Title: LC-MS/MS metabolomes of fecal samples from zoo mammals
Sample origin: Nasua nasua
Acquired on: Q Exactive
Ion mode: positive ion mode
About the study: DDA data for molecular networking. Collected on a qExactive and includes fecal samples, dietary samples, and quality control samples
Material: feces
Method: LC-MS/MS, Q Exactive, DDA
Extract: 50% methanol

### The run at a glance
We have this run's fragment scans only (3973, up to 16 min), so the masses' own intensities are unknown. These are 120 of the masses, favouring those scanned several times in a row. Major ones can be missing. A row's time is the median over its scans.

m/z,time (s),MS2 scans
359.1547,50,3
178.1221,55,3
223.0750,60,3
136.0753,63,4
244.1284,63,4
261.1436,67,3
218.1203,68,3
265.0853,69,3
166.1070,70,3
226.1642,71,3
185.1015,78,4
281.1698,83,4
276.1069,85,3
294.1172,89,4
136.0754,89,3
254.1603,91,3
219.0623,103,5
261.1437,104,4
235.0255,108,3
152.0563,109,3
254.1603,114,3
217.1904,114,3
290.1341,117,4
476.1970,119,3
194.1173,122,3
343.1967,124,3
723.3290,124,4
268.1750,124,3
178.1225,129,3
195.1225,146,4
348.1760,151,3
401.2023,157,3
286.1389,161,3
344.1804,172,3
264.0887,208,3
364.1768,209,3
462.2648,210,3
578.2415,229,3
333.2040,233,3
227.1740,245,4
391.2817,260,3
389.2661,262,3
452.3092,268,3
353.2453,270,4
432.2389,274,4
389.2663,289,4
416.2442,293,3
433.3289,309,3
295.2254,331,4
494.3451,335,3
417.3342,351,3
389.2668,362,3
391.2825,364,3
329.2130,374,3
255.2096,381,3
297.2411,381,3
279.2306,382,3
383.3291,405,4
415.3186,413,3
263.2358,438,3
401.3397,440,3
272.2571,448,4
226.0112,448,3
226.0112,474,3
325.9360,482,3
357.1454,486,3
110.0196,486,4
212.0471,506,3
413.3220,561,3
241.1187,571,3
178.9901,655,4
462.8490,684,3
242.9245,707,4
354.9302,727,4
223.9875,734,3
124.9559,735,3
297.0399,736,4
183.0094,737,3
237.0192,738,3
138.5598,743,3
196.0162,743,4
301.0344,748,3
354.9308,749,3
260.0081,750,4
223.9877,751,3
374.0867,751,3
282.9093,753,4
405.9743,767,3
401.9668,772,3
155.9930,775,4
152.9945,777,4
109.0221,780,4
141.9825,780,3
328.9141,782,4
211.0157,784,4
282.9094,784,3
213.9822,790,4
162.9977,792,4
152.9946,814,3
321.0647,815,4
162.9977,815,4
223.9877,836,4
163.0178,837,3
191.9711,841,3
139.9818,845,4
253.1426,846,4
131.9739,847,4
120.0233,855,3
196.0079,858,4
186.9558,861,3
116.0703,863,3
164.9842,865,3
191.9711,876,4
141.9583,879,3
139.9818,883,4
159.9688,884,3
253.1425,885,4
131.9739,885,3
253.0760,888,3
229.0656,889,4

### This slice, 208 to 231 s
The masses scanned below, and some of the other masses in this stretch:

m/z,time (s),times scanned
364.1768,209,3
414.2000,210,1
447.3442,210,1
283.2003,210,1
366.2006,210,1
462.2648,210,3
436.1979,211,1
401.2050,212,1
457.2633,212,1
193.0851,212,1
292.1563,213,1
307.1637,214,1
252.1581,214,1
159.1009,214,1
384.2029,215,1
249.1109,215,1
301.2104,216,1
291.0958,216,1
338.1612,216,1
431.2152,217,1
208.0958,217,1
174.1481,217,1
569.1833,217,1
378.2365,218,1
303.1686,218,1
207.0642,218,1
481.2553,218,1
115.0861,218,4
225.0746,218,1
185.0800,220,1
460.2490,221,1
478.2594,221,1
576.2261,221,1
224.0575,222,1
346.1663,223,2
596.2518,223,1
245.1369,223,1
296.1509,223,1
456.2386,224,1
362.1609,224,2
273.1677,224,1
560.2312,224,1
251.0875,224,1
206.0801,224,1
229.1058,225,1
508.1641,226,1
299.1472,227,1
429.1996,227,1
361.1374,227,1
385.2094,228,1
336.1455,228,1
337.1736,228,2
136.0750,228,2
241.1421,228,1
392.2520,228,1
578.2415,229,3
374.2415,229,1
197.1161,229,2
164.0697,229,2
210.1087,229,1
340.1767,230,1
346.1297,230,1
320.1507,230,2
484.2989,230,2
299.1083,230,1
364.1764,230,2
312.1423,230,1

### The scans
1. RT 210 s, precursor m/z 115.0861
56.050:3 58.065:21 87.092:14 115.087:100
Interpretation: Tentatively 1,3-Dimethyl-2-imidazolidinone, CN1CCN(C)C1=O (C5H10N2O, [M+H]+). (p = 0.68).
Possible structures for C5H10N2O [M+H]+ (probability):
  1,3-Dimethyl-2-imidazolidinone, CN1CCN(C)C1=O (68%)
  1-methylpiperazin-2-one, CN1CCNCC1=O (7%)
  other (25%)
Annotated peaks:
  115.087 = C5H11N2O+ precursor
  87.092 = C4H11N2+ (loss of CO)
  58.065 = C3H8N+ (loss of C2H3NO)
  56.050 = C3H6N+ (loss of C2H5NO)

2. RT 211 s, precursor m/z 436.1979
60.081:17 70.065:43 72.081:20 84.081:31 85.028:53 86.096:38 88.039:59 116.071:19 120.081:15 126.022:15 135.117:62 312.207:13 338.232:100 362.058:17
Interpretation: By mass alone: 135.117 C10H15+, 120.081 C8H10N+, 116.071 C5H10NO2+, 88.039 C3H6NO2+, 86.096 C5H12N+, 85.028 C4H5O2+, 84.081 C5H10N+, 72.081 C4H10N+, 70.065 C4H8N+, 60.081 C3H10N+. Often a marker: 120.081 (phenylalanine immonium), 86.096 (leucine or isoleucine immonium), 85.028 (the acylcarnitine marker); isomers are possible. Ranked ion formulas (unconfirmed): C19H34NO8S+ 0.46. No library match.

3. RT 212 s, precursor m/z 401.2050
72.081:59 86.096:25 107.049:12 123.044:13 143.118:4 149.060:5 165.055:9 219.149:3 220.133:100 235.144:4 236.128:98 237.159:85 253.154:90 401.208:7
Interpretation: C22H29N2O5+; most likely C22H28N2O5 as [M+H]+. No structure assigned. (p = 0.96). Class: Phenols.
Possible structures for C22H28N2O5 [M+H]+ (probability):
  O=C(CCc1ccc(O)cc1)NCCCCNC(=O)CCc1ccc(O)c(O)c1 (in silico) (22%)
  other (78%)
Annotated peaks:
  401.208 = C22H29N2O5+ precursor
  253.154 = C13H21N2O3+
  237.159 = C13H21N2O2+
  236.128 = C13H18NO3+
  220.133 = C13H18NO2+
  165.055 = C9H9O3+
  149.060 = C9H9O2+
  123.044 = C7H7O2+
  107.049 = C7H7O+
  86.096 = C5H12N+
  72.081 = C4H10N+

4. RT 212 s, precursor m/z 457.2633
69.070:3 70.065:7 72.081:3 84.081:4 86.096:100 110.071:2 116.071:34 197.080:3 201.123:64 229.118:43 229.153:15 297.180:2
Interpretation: Composition C21H37N4O7+; not identified further. (p = 0.99).
Annotated peaks:
  229.118 = C10H17N2O4+
  201.123 = C9H17N2O3+
  116.071 = C5H10NO2+
  86.096 = C5H12N+
  84.081 = C5H10N+
  70.065 = C4H8N+

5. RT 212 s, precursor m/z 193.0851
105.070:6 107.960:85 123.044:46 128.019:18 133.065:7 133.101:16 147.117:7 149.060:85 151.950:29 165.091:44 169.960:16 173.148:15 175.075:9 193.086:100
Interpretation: Composition C11H13O3+; not identified further. This ion alone may not settle the call. (p = 0.98).
Annotated peaks:
  193.086 = C11H13O3+ precursor
  175.075 = C11H11O2+ (loss of H2O)
  165.091 = C10H13O2+ (loss of CO)
  149.060 = C9H9O2+ (loss of C2H4O)
  133.065 = C9H9O+ (loss of C2H4O2)
  123.044 = C7H7O2+ (loss of C4H6O)
  105.070 = C8H9+ (loss of C3H4O3)

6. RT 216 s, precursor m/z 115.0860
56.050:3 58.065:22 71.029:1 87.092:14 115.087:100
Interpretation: Tentatively 1,3-Dimethyl-2-imidazolidinone, CN1CCN(C)C1=O (C5H10N2O, [M+H]+). (p = 0.68).
Possible structures for C5H10N2O [M+H]+ (probability):
  1,3-Dimethyl-2-imidazolidinone, CN1CCN(C)C1=O (68%)
  1-methylpiperazin-2-one, CN1CCNCC1=O (7%)
  other (25%)
Annotated peaks:
  115.087 = C5H11N2O+ precursor
  87.092 = C4H11N2+ (loss of CO)
  58.065 = C3H8N+ (loss of C2H3NO)
  56.050 = C3H6N+ (loss of C2H5NO)

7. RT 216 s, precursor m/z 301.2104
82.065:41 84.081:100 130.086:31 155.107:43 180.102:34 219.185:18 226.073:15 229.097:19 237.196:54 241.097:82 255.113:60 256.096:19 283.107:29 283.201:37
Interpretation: C15H29N2O4+; most likely C15H28N2O4 as [M+H]+. No structure assigned. (p = 0.79). Class: Carboxylic acids and derivatives.
Annotated peaks:
  283.201 = C15H27N2O3+ (loss of H2O)
  237.196 = C14H25N2O+ (loss of CH2O2 + H2O)
  219.185 = C14H23N2+
  155.107 = C9H15O2+
  130.086 = C6H12NO2+
  84.081 = C5H10N+
  82.065 = C5H8N+

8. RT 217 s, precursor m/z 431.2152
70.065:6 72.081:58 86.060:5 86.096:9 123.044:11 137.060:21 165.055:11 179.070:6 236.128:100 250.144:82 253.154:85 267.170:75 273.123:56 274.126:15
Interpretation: C23H31N2O6+; most likely C23H30N2O6 as [M+H]+. No structure assigned. (p = 0.97). Class: Phenols.
Possible structures for C23H30N2O6 [M+H]+ (probability):
  COc1cc(CCC(=O)NCCCCNC(=O)CCc2ccc(O)c(O)c2)ccc1O (in silico) (20%)
  COc1ccc(CCC(=O)NCCCCNC(=O)CCc2ccc(O)c(O)c2)cc1O (in silico) (3%)
  other (77%)
Annotated peaks:
  273.123 = C15H17N2O3+
  267.170 = C14H23N2O3+
  253.154 = C13H21N2O3+
  250.144 = C14H20NO3+
  236.128 = C13H18NO3+
  179.070 = C10H11O3+
  165.055 = C9H9O3+
  137.060 = C8H9O2+
  123.044 = C7H7O2+
  86.096 = C5H12N+
  86.060 = C4H8NO+
  72.081 = C4H10N+
  70.065 = C4H8N+

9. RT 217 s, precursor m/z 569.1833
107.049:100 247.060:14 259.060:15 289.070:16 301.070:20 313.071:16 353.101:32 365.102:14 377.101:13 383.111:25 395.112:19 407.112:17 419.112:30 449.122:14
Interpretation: C26H33O14+; most likely C26H32O14 as [M+H]+. No structure assigned. (p = 0.98).
Annotated peaks:
  449.122 = C25H21O8+
  419.112 = C24H19O7+
  407.112 = C23H19O7+
  313.071 = C17H13O6+
  301.070 = C16H13O6+
  289.070 = C15H13O6+
  259.060 = C14H11O5+
  247.060 = C13H11O5+
  107.049 = C7H7O+

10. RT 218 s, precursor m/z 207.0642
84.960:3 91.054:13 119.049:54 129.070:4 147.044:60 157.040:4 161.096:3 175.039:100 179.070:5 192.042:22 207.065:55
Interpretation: Composition C11H11O4+; not identified further. (p = 1.00). Class: Cinnamic acids and derivatives.
Annotated peaks:
  207.065 = C11H11O4+ precursor
  192.042 = C10H8O4+•
  179.070 = C10H11O3+ (loss of CO)
  175.039 = C10H7O3+ (loss of CH4O)
  147.044 = C9H7O2+ (loss of C2H4O2)
  119.049 = C8H7O+ (loss of C3H4O3)
  91.054 = C7H7+

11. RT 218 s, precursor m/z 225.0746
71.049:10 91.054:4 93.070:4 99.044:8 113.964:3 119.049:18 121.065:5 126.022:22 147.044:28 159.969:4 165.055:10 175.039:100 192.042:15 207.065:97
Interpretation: C11H12O5, [M+H]+: Sinapic acid or an isomer (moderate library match). COc1cc(C=CC(=O)O)cc(OC)c1O. Compound class: Phenylpropanoids and polyketides / Cinnamic acids and derivatives.
Annotated peaks:
  207.065 = C11H11O4+ (loss of H2O)
  192.042 = C10H8O4+•
  175.039 = C10H7O3+
  147.044 = C9H7O2+ (loss of C2H6O3)
  119.049 = C8H7O+
  91.054 = C7H7+

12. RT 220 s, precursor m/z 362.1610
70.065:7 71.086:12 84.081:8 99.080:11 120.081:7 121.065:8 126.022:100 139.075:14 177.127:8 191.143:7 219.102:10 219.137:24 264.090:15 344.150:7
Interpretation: Ion formula probably C16H28NO6S+. This ion alone may not settle the call. (p = 0.63).
Annotated peaks:
  264.090 = C10H18NO5S+ (loss of C6H10O)
  219.137 = C14H19O2+
  219.102 = C13H15O3+
  191.143 = C13H19O+
  177.127 = C12H17O+
  139.075 = C8H11O2+
  126.022 = C2H8NO3S+
  121.065 = C8H9O+
  120.081 = C8H10N+
  99.080 = C6H11O+
  84.081 = C5H10N+
  71.086 = C5H11+
  70.065 = C4H8N+

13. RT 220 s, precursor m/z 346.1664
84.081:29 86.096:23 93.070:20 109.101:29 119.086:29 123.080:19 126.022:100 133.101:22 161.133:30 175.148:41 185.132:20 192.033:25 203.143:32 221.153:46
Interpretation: Tentatively the lipid FA 14:3;O amide of taurine (C16H27NO5S, [M+H]+). (p = 0.55).
Annotated peaks:
  221.153 = C14H21O2+
  203.143 = C14H19O+
  192.033 = C6H10NO4S+
  185.132 = C14H17+
  175.148 = C13H19+
  161.133 = C12H17+
  133.101 = C10H13+
  126.022 = C2H8NO3S+
  123.080 = C8H11O+
  119.086 = C9H11+
  109.101 = C8H13+
  93.070 = C7H9+
  86.096 = C5H12N+
  84.081 = C5H10N+

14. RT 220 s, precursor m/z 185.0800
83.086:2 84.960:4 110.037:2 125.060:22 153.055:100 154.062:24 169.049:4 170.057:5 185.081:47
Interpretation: Putatively 3,4,5-Trimethoxyphenol (C9H12O4, [M+H]+): COc1cc(O)cc(OC)c1OC.
Annotated peaks:
  185.081 = C9H13O4+ precursor
  154.062 = C8H10O3+•
  153.055 = C8H9O3+ (loss of CH4O)
  125.060 = C7H9O2+ (loss of C2H4O2)

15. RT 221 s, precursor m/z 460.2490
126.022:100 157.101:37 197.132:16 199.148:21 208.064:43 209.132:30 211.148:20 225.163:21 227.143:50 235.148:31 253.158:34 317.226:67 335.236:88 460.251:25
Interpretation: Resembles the [M+H-2H2O]+ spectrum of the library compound (CC(CCC(=O)NCCS(=O)(=O)O)C1CCC2C3C(O)CC4CC(=O)CCC4(C)C3CC(O)C12C, m/z 478.2622); the precursor differs by -H2O. 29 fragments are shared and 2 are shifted. That gives C26H38NO4S+. The formula is firmer than the structure.
Annotated peaks:
  460.251 = C26H38NO4S+ precursor
  335.236 = C24H31O+
  317.226 = C24H29+
  253.158 = C18H21O+
  235.148 = C18H19+
  227.143 = C16H19O+
  225.163 = C17H21+
  211.148 = C16H19+
  209.132 = C16H17+
  208.064 = C7H14NO4S+
  199.148 = C15H19+
  197.132 = C15H17+
  157.101 = C12H13+
  126.022 = C2H8NO3S+

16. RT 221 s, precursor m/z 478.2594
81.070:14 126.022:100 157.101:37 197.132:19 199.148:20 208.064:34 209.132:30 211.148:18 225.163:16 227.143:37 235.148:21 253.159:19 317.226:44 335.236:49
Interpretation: Composition C26H40NO5S+; not identified further. (p = 0.99). Class: Steroids and steroid derivatives. Possibly formed in the source.
Annotated peaks:
  335.236 = C24H31O+
  317.226 = C24H29+
  253.159 = C18H21O+
  235.148 = C18H19+
  227.143 = C16H19O+
  225.163 = C17H21+
  211.148 = C16H19+
  209.132 = C16H17+
  208.064 = C7H14NO4S+
  199.148 = C15H19+
  197.132 = C15H17+
  157.101 = C12H13+
  126.022 = C2H8NO3S+
  81.070 = C6H9+

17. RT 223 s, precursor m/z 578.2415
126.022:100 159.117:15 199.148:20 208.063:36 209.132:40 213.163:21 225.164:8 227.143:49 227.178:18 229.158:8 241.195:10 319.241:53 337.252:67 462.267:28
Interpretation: Tentatively 3-Sulfocholyltaurine, CC(CCC(=O)NCCS(=O)(=O)O)C1CCC2C3C(O)CC4CC(OS(=O)(=O)O)CCC4(C)C3CC(O)C12C or a related isomer (C26H45NO10S2, [M+H-H2O]+). (p = 0.52). Class: Steroids and steroid derivatives.
Possible structures (probability):
  3-Sulfocholyltaurine, CC(CCC(=O)NCCS(=O)(=O)O)C1CCC2C3C(O)CC4CC(OS(=O)(=O)O)CCC4(C)C3CC(O)C12C as [M+H-H2O]+ (20%)
  CC(CCC(=O)NCCS(=O)(=O)O)C1CCC2C3C(OS(=O)(=O)O)CC4CC(O)CCC4(C)C3CC(O)C12C as [M+H-H2O]+ (7%)
  CC(CCC(=O)NCCS(=O)(=O)O)C1CCC2C3C(O)C=C4CC(OS(=O)(=O)O)CCC4(C)C3CCC12C as [M+H]+ (6%)
  other (67%)
Annotated peaks:
  337.252 = C24H33O+
  319.241 = C24H31+
  241.195 = C18H25+
  229.158 = C16H21O+
  227.143 = C16H19O+
  225.164 = C17H21+
  213.163 = C16H21+
  209.132 = C16H17+
  208.063 = C7H14NO4S+
  199.148 = C15H19+
  159.117 = C12H15+
  126.022 = C2H8NO3S+

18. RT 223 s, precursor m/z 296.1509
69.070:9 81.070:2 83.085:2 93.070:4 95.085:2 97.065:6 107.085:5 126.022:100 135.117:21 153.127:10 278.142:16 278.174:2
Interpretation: C12H26NO5S+; most likely C12H25NO5S as [M+H]+. No structure assigned. (p = 0.98). Class: Fatty Acyls.
Annotated peaks:
  278.142 = C12H24NO4S+ (loss of H2O)
  153.127 = C10H17O+
  135.117 = C10H15+
  126.022 = C2H8NO3S+
  107.085 = C8H11+
  97.065 = C6H9O+
  93.070 = C7H9+
  69.070 = C5H9+

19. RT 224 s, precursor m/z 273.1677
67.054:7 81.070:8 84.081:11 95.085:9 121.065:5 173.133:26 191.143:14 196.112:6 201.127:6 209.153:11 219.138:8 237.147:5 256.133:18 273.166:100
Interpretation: Mass differences fit 2 H2O to 237.147, 3 H2O to 219.138, CH2O2 + H2O to 209.153. By mass alone: 173.133 C13H17+, 95.085 C7H11+, 84.081 C5H10N+, 81.070 C6H9+, 67.054 C5H7+. Often a marker: 84.081 (lysine or pipecolate immonium); isomers are possible. No confident formula. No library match.

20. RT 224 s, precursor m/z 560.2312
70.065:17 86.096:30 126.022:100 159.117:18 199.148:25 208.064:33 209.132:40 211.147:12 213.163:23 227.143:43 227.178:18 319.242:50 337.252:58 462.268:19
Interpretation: Elutes with scan 17, and the two masses fit one molecule, C26H45NO10S2, as [M+H-H2O]+ there and [M+H-2H2O]+ here. That would make the ion C26H42NO8S2+.
Annotated peaks:
  462.268 = C26H40NO4S+ (loss of H2O4S)
  337.252 = C24H33O+
  319.242 = C24H31+
  227.143 = C16H19O+
  213.163 = C16H21+
  211.147 = C16H19+
  209.132 = C16H17+
  208.064 = C7H14NO4S+
  199.148 = C15H19+
  159.117 = C12H15+
  126.022 = C2H8NO3S+
  86.096 = C5H12N+
  70.065 = C4H8N+

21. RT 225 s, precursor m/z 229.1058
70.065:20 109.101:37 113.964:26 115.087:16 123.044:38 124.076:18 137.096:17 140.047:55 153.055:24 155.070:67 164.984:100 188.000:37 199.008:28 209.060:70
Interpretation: By mass alone: 155.070 C8H11O3+, 153.055 C8H9O3+, 137.096 C9H13O+, 124.076 C7H10NO+, 123.044 C7H7O2+, 109.101 C8H13+, 70.065 C4H8N+. Often a marker: 70.065 (proline immonium); isomers are possible. No confident formula. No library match.

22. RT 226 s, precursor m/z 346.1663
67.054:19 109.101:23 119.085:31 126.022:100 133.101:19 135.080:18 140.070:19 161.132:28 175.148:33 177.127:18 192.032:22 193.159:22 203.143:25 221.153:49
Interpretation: Tentatively the lipid FA 14:3;O amide of taurine (C16H27NO5S, [M+H]+). (p = 0.56).
Annotated peaks:
  221.153 = C14H21O2+
  203.143 = C14H19O+
  193.159 = C13H21O+
  192.032 = C6H10NO4S+
  177.127 = C12H17O+
  175.148 = C13H19+
  161.132 = C12H17+
  140.070 = C7H10NO2+
  135.080 = C9H11O+
  133.101 = C10H13+
  126.022 = C2H8NO3S+
  119.085 = C9H11+
  109.101 = C8H13+
  67.054 = C5H7+

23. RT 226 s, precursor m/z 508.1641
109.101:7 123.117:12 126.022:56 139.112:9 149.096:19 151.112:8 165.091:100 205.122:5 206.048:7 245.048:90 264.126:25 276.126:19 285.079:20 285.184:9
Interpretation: C21H34NO9S2+; most likely C21H33NO9S2 as [M+H]+. No structure assigned. (p = 0.92).
Possible structures for C21H33NO9S2 [M+H]+ (probability):
  Cc1c(C)c2c(c(C)c1OS(=O)(=O)O)CCC(C)(CCCC(C)C(=O)NCCS(=O)(=O)O)O2 (in silico) (17%)
  CC(=CCc1c(C)c(OS(=O)(=O)O)c(C)c(C)c1O)CCCC(C)C(=O)NCCS(=O)(=O)O (in silico) (3%)
  other (80%)
Annotated peaks:
  285.184 = C19H25O2+
  285.079 = C13H17O5S+
  276.126 = C12H22NO4S+
  264.126 = C11H22NO4S+
  245.048 = C10H13O5S+
  206.048 = C7H12NO4S+
  205.122 = C13H17O2+
  165.091 = C10H13O2+
  151.112 = C10H15O+
  149.096 = C10H13O+
  139.112 = C9H15O+
  126.022 = C2H8NO3S+
  123.117 = C9H15+
  109.101 = C8H13+

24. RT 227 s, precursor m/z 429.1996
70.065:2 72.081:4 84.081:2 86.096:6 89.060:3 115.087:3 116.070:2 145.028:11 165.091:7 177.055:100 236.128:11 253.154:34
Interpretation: C23H29N2O6+; most likely C23H28N2O6 as [M+H]+. No structure assigned. (p = 0.93).
Possible structures for C23H28N2O6 [M+H]+ (probability):
  COc1cc(C=CC(=O)NCCCCNC(=O)CCc2ccc(O)c(O)c2)ccc1O (in silico) (20%)
  other (80%)
Annotated peaks:
  253.154 = C13H21N2O3+
  236.128 = C13H18NO3+
  177.055 = C10H9O3+
  165.091 = C10H13O2+
  145.028 = C9H5O2+
  86.096 = C5H12N+

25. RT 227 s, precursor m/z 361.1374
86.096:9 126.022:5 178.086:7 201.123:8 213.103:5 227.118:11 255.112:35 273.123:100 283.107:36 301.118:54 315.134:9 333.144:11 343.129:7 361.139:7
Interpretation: C18H21N2O6+; most likely C18H20N2O6 as [M+H]+. No structure assigned. (p = 0.95).
Possible structures for C18H20N2O6 [M+H]+ (probability):
  CC1=C(CCC(=O)O)C(=Cc2[nH]c(C=O)c(C)c2CCC(=O)O)NC1=O (in silico) (9%)
  Cc1c(-c2[nH]c(C=O)c(CCC(=O)O)c2C)[nH]c(C=O)c1CCC(=O)O (in silico) (3%)
  Cc1c(C=O)[nH]c(-c2[nH]c(C=O)c(C)c2CCC(=O)O)c1CCC(=O)O (in silico) (3%)
  other (85%)
Annotated peaks:
  361.139 = C18H21N2O6+ precursor
  343.129 = C18H19N2O5+ (loss of H2O)
  333.144 = C17H21N2O5+ (loss of CO)
  315.134 = C17H19N2O4+ (loss of CH2O2)
  301.118 = C16H17N2O4+ (loss of C2H4O2)
  283.107 = C16H15N2O3+ (loss of C2H6O3)
  273.123 = C15H17N2O3+ (loss of C3H4O3)
  255.112 = C15H15N2O2+
  227.118 = C14H15N2O+
  213.103 = C13H13N2O+
  178.086 = C10H12NO2+
  86.096 = C5H12N+

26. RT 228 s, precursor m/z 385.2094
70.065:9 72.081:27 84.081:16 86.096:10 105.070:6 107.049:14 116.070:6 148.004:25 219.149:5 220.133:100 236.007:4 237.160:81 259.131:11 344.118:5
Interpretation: Ion formula probably C22H29N2O4+. (p = 0.81).
Annotated peaks:
  237.160 = C13H21N2O2+
  220.133 = C13H18NO2+
  219.149 = C13H19N2O+
  116.070 = C5H10NO2+
  107.049 = C7H7O+
  105.070 = C8H9+
  86.096 = C5H12N+
  84.081 = C5H10N+
  72.081 = C4H10N+
  70.065 = C4H8N+

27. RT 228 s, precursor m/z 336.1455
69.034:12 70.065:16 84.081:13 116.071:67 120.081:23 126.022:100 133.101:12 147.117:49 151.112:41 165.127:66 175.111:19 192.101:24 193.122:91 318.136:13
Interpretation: Ion formula probably C14H26NO6S+. (p = 0.84).
Annotated peaks:
  318.136 = C14H24NO5S+ (loss of H2O)
  193.122 = C12H17O2+
  192.101 = C11H14NO2+
  175.111 = C12H15O+
  165.127 = C11H17O+
  151.112 = C10H15O+
  147.117 = C11H15+
  133.101 = C10H13+
  126.022 = C2H8NO3S+
  120.081 = C8H10N+
  116.071 = C5H10NO2+
  84.081 = C5H10N+
  70.065 = C4H8N+
  69.034 = C4H5O+

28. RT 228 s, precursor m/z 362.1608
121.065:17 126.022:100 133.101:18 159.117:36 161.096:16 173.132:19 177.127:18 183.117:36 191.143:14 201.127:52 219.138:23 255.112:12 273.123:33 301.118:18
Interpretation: Ion formula probably C14H29NNaO6S+. This ion alone may not settle the call. (p = 0.51).
Annotated peaks:
  191.143 = C13H19O+
  183.117 = C14H15+
  177.127 = C12H17O+
  173.132 = C13H17+
  161.096 = C11H13O+
  159.117 = C12H15+
  133.101 = C10H13+
  126.022 = C2H8NO3S+
  121.065 = C8H9O+

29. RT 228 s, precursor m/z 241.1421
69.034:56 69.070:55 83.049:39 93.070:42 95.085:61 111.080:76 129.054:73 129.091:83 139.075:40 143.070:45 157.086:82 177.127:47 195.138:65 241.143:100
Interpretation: C13H21O4+; most likely C13H20O4 as [M+H]+. No structure assigned. (p = 0.90).
Annotated peaks:
  241.143 = C13H21O4+ precursor
  195.138 = C12H19O2+ (loss of CH2O2)
  177.127 = C12H17O+ (loss of CH2O2 + H2O)
  157.086 = C8H13O3+ (loss of C5H8O)
  143.070 = C7H11O3+ (loss of C6H10O)
  139.075 = C8H11O2+
  129.091 = C7H13O2+
  129.054 = C6H9O3+
  111.080 = C7H11O+
  95.085 = C7H11+
  93.070 = C7H9+
  83.049 = C5H7O+
  69.070 = C5H9+
  69.034 = C4H5O+

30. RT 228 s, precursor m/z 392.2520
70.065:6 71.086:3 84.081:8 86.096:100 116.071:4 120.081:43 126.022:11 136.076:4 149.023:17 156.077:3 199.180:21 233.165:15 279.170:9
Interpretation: C21H34N3O4+; most likely C21H33N3O4 as [M+H]+. No structure assigned. (p = 0.97).
Possible structures for C21H33N3O4 [M+H]+ (probability):
  Ile-Phe-Ile, CCC(C)C(N)C(=O)NC(Cc1ccccc1)C(=O)NC(C(=O)O)C(C)CC (9%)
  Leu-Phe-Ile, CCC(C)C(NC(=O)C(Cc1ccccc1)NC(=O)C(N)CC(C)C)C(=O)O (7%)
  Leu-Phe-Leu, CC(C)CC(N)C(=O)NC(Cc1ccccc1)C(=O)NC(CC(C)C)C(=O)O (5%)
  Ile-Phe-Leu, CCC(C)C(N)C(=O)NC(Cc1ccccc1)C(=O)NC(CC(C)C)C(=O)O (3%)
  other (76%)
Annotated peaks:
  279.170 = C15H23N2O3+
  233.165 = C14H21N2O+
  199.180 = C11H23N2O+
  149.023 = C8H5O3+
  120.081 = C8H10N+
  116.071 = C5H10NO2+
  86.096 = C5H12N+
  84.081 = C5H10N+
  70.065 = C4H8N+

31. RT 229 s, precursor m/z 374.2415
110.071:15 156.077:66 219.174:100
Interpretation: C21H32N3O3+; most likely C21H31N3O3 as [M+H]+. No structure assigned. (p = 0.98).
Possible structures for C21H31N3O3 [M+H]+ (probability):
  CC(C)(C)c1cc(CNC(Cc2cnc[nH]2)C(=O)O)cc(C(C)(C)C)c1O (in silico) (20%)
  other (80%)
Annotated peaks:
  219.174 = C15H23O+
  156.077 = C6H10N3O2+
  110.071 = C5H8N3+

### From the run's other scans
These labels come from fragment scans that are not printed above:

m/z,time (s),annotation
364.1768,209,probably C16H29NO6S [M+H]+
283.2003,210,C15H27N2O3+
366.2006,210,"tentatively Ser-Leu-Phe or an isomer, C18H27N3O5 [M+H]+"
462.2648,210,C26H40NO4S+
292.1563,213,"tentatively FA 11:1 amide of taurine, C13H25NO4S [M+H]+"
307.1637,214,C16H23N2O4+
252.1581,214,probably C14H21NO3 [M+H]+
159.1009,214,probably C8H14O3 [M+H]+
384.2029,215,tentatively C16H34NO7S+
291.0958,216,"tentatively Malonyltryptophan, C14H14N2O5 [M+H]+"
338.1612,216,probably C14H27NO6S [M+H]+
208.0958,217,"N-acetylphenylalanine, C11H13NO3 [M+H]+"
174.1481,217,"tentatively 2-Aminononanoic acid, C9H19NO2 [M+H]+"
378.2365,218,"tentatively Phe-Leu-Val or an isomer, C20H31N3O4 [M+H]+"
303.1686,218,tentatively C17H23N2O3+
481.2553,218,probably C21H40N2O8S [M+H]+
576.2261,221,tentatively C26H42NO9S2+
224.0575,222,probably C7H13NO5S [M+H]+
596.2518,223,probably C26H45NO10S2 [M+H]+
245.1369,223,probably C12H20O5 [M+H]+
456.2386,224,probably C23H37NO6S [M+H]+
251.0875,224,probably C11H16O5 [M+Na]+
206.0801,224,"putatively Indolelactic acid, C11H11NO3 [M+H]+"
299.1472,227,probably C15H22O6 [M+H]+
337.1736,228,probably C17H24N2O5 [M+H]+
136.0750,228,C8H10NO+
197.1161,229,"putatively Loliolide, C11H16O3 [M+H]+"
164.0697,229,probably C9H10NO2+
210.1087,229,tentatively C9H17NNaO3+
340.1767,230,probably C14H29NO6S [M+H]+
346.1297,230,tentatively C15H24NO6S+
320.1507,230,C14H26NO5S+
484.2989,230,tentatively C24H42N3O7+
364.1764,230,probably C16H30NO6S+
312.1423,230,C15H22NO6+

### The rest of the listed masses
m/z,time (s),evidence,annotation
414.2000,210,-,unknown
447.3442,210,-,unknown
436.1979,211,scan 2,unknown
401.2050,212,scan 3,probably C22H28N2O5 [M+H]+
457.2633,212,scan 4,C21H37N4O7+
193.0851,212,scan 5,probably C11H13O3+
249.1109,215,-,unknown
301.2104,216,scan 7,probably C15H28N2O4 [M+H]+
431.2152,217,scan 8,probably C23H30N2O6 [M+H]+
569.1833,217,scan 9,probably C26H32O14 [M+H]+
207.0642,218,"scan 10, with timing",probably [M+H-H2O]+ of the molecule that gives 225.0746 (tentatively Sinapic acid or an isomer)
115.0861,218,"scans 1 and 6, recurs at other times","tentatively 1,3-Dimethyl-2-imidazolidinone, C5H10N2O [M+H]+ (perhaps background, or a peak's tail)"
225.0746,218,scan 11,"tentatively Sinapic acid or an isomer, C11H12O5 [M+H]+"
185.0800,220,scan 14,"putatively 3,4,5-Trimethoxyphenol, C9H12O4 [M+H]+"
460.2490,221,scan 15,C26H38NO4S+
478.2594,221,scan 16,C26H40NO5S+
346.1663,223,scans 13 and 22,"tentatively FA 14:3;O amide of taurine, C16H27NO5S [M+H]+"
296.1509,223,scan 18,probably C12H25NO5S [M+H]+
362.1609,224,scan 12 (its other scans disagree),tentatively C16H28NO6S+
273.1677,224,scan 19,unknown
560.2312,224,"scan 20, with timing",probably [M+H-2H2O]+ of the molecule that gives 578.2415 (tentatively 3-Sulfocholyltaurine or an isomer)
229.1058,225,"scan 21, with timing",probably [M+H]+ of the molecule that gives 251.0875 (C11H16O5)
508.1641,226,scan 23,probably C21H33NO9S2 [M+H]+
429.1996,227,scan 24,probably C23H28N2O6 [M+H]+
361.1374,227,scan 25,probably C18H20N2O6 [M+H]+
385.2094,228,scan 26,tentatively C22H29N2O4+
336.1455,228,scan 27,tentatively C14H26NO6S+
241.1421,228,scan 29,probably C13H20O4 [M+H]+
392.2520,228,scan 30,probably C21H33N3O4 [M+H]+
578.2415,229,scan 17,"tentatively 3-Sulfocholyltaurine or an isomer, C26H45NO10S2 [M+H-H2O]+"
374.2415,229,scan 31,probably C21H31N3O3 [M+H]+
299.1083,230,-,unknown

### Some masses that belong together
- At 218 s, 2 masses probably come from one molecule, tentatively Sinapic acid or an isomer (C11H12O5): 225.0746 [M+H]+ and 207.0642 [M+H-H2O]+.
- At 224 s, 2 masses probably come from one molecule, C11H16O5: 251.0875 [M+Na]+ and 229.1058 [M+H]+.
- At 229 s, 2 masses probably come from one molecule, tentatively 3-Sulfocholyltaurine or an isomer (C26H45NO10S2): 578.2415 [M+H-H2O]+ and 560.2312 [M+H-2H2O]+.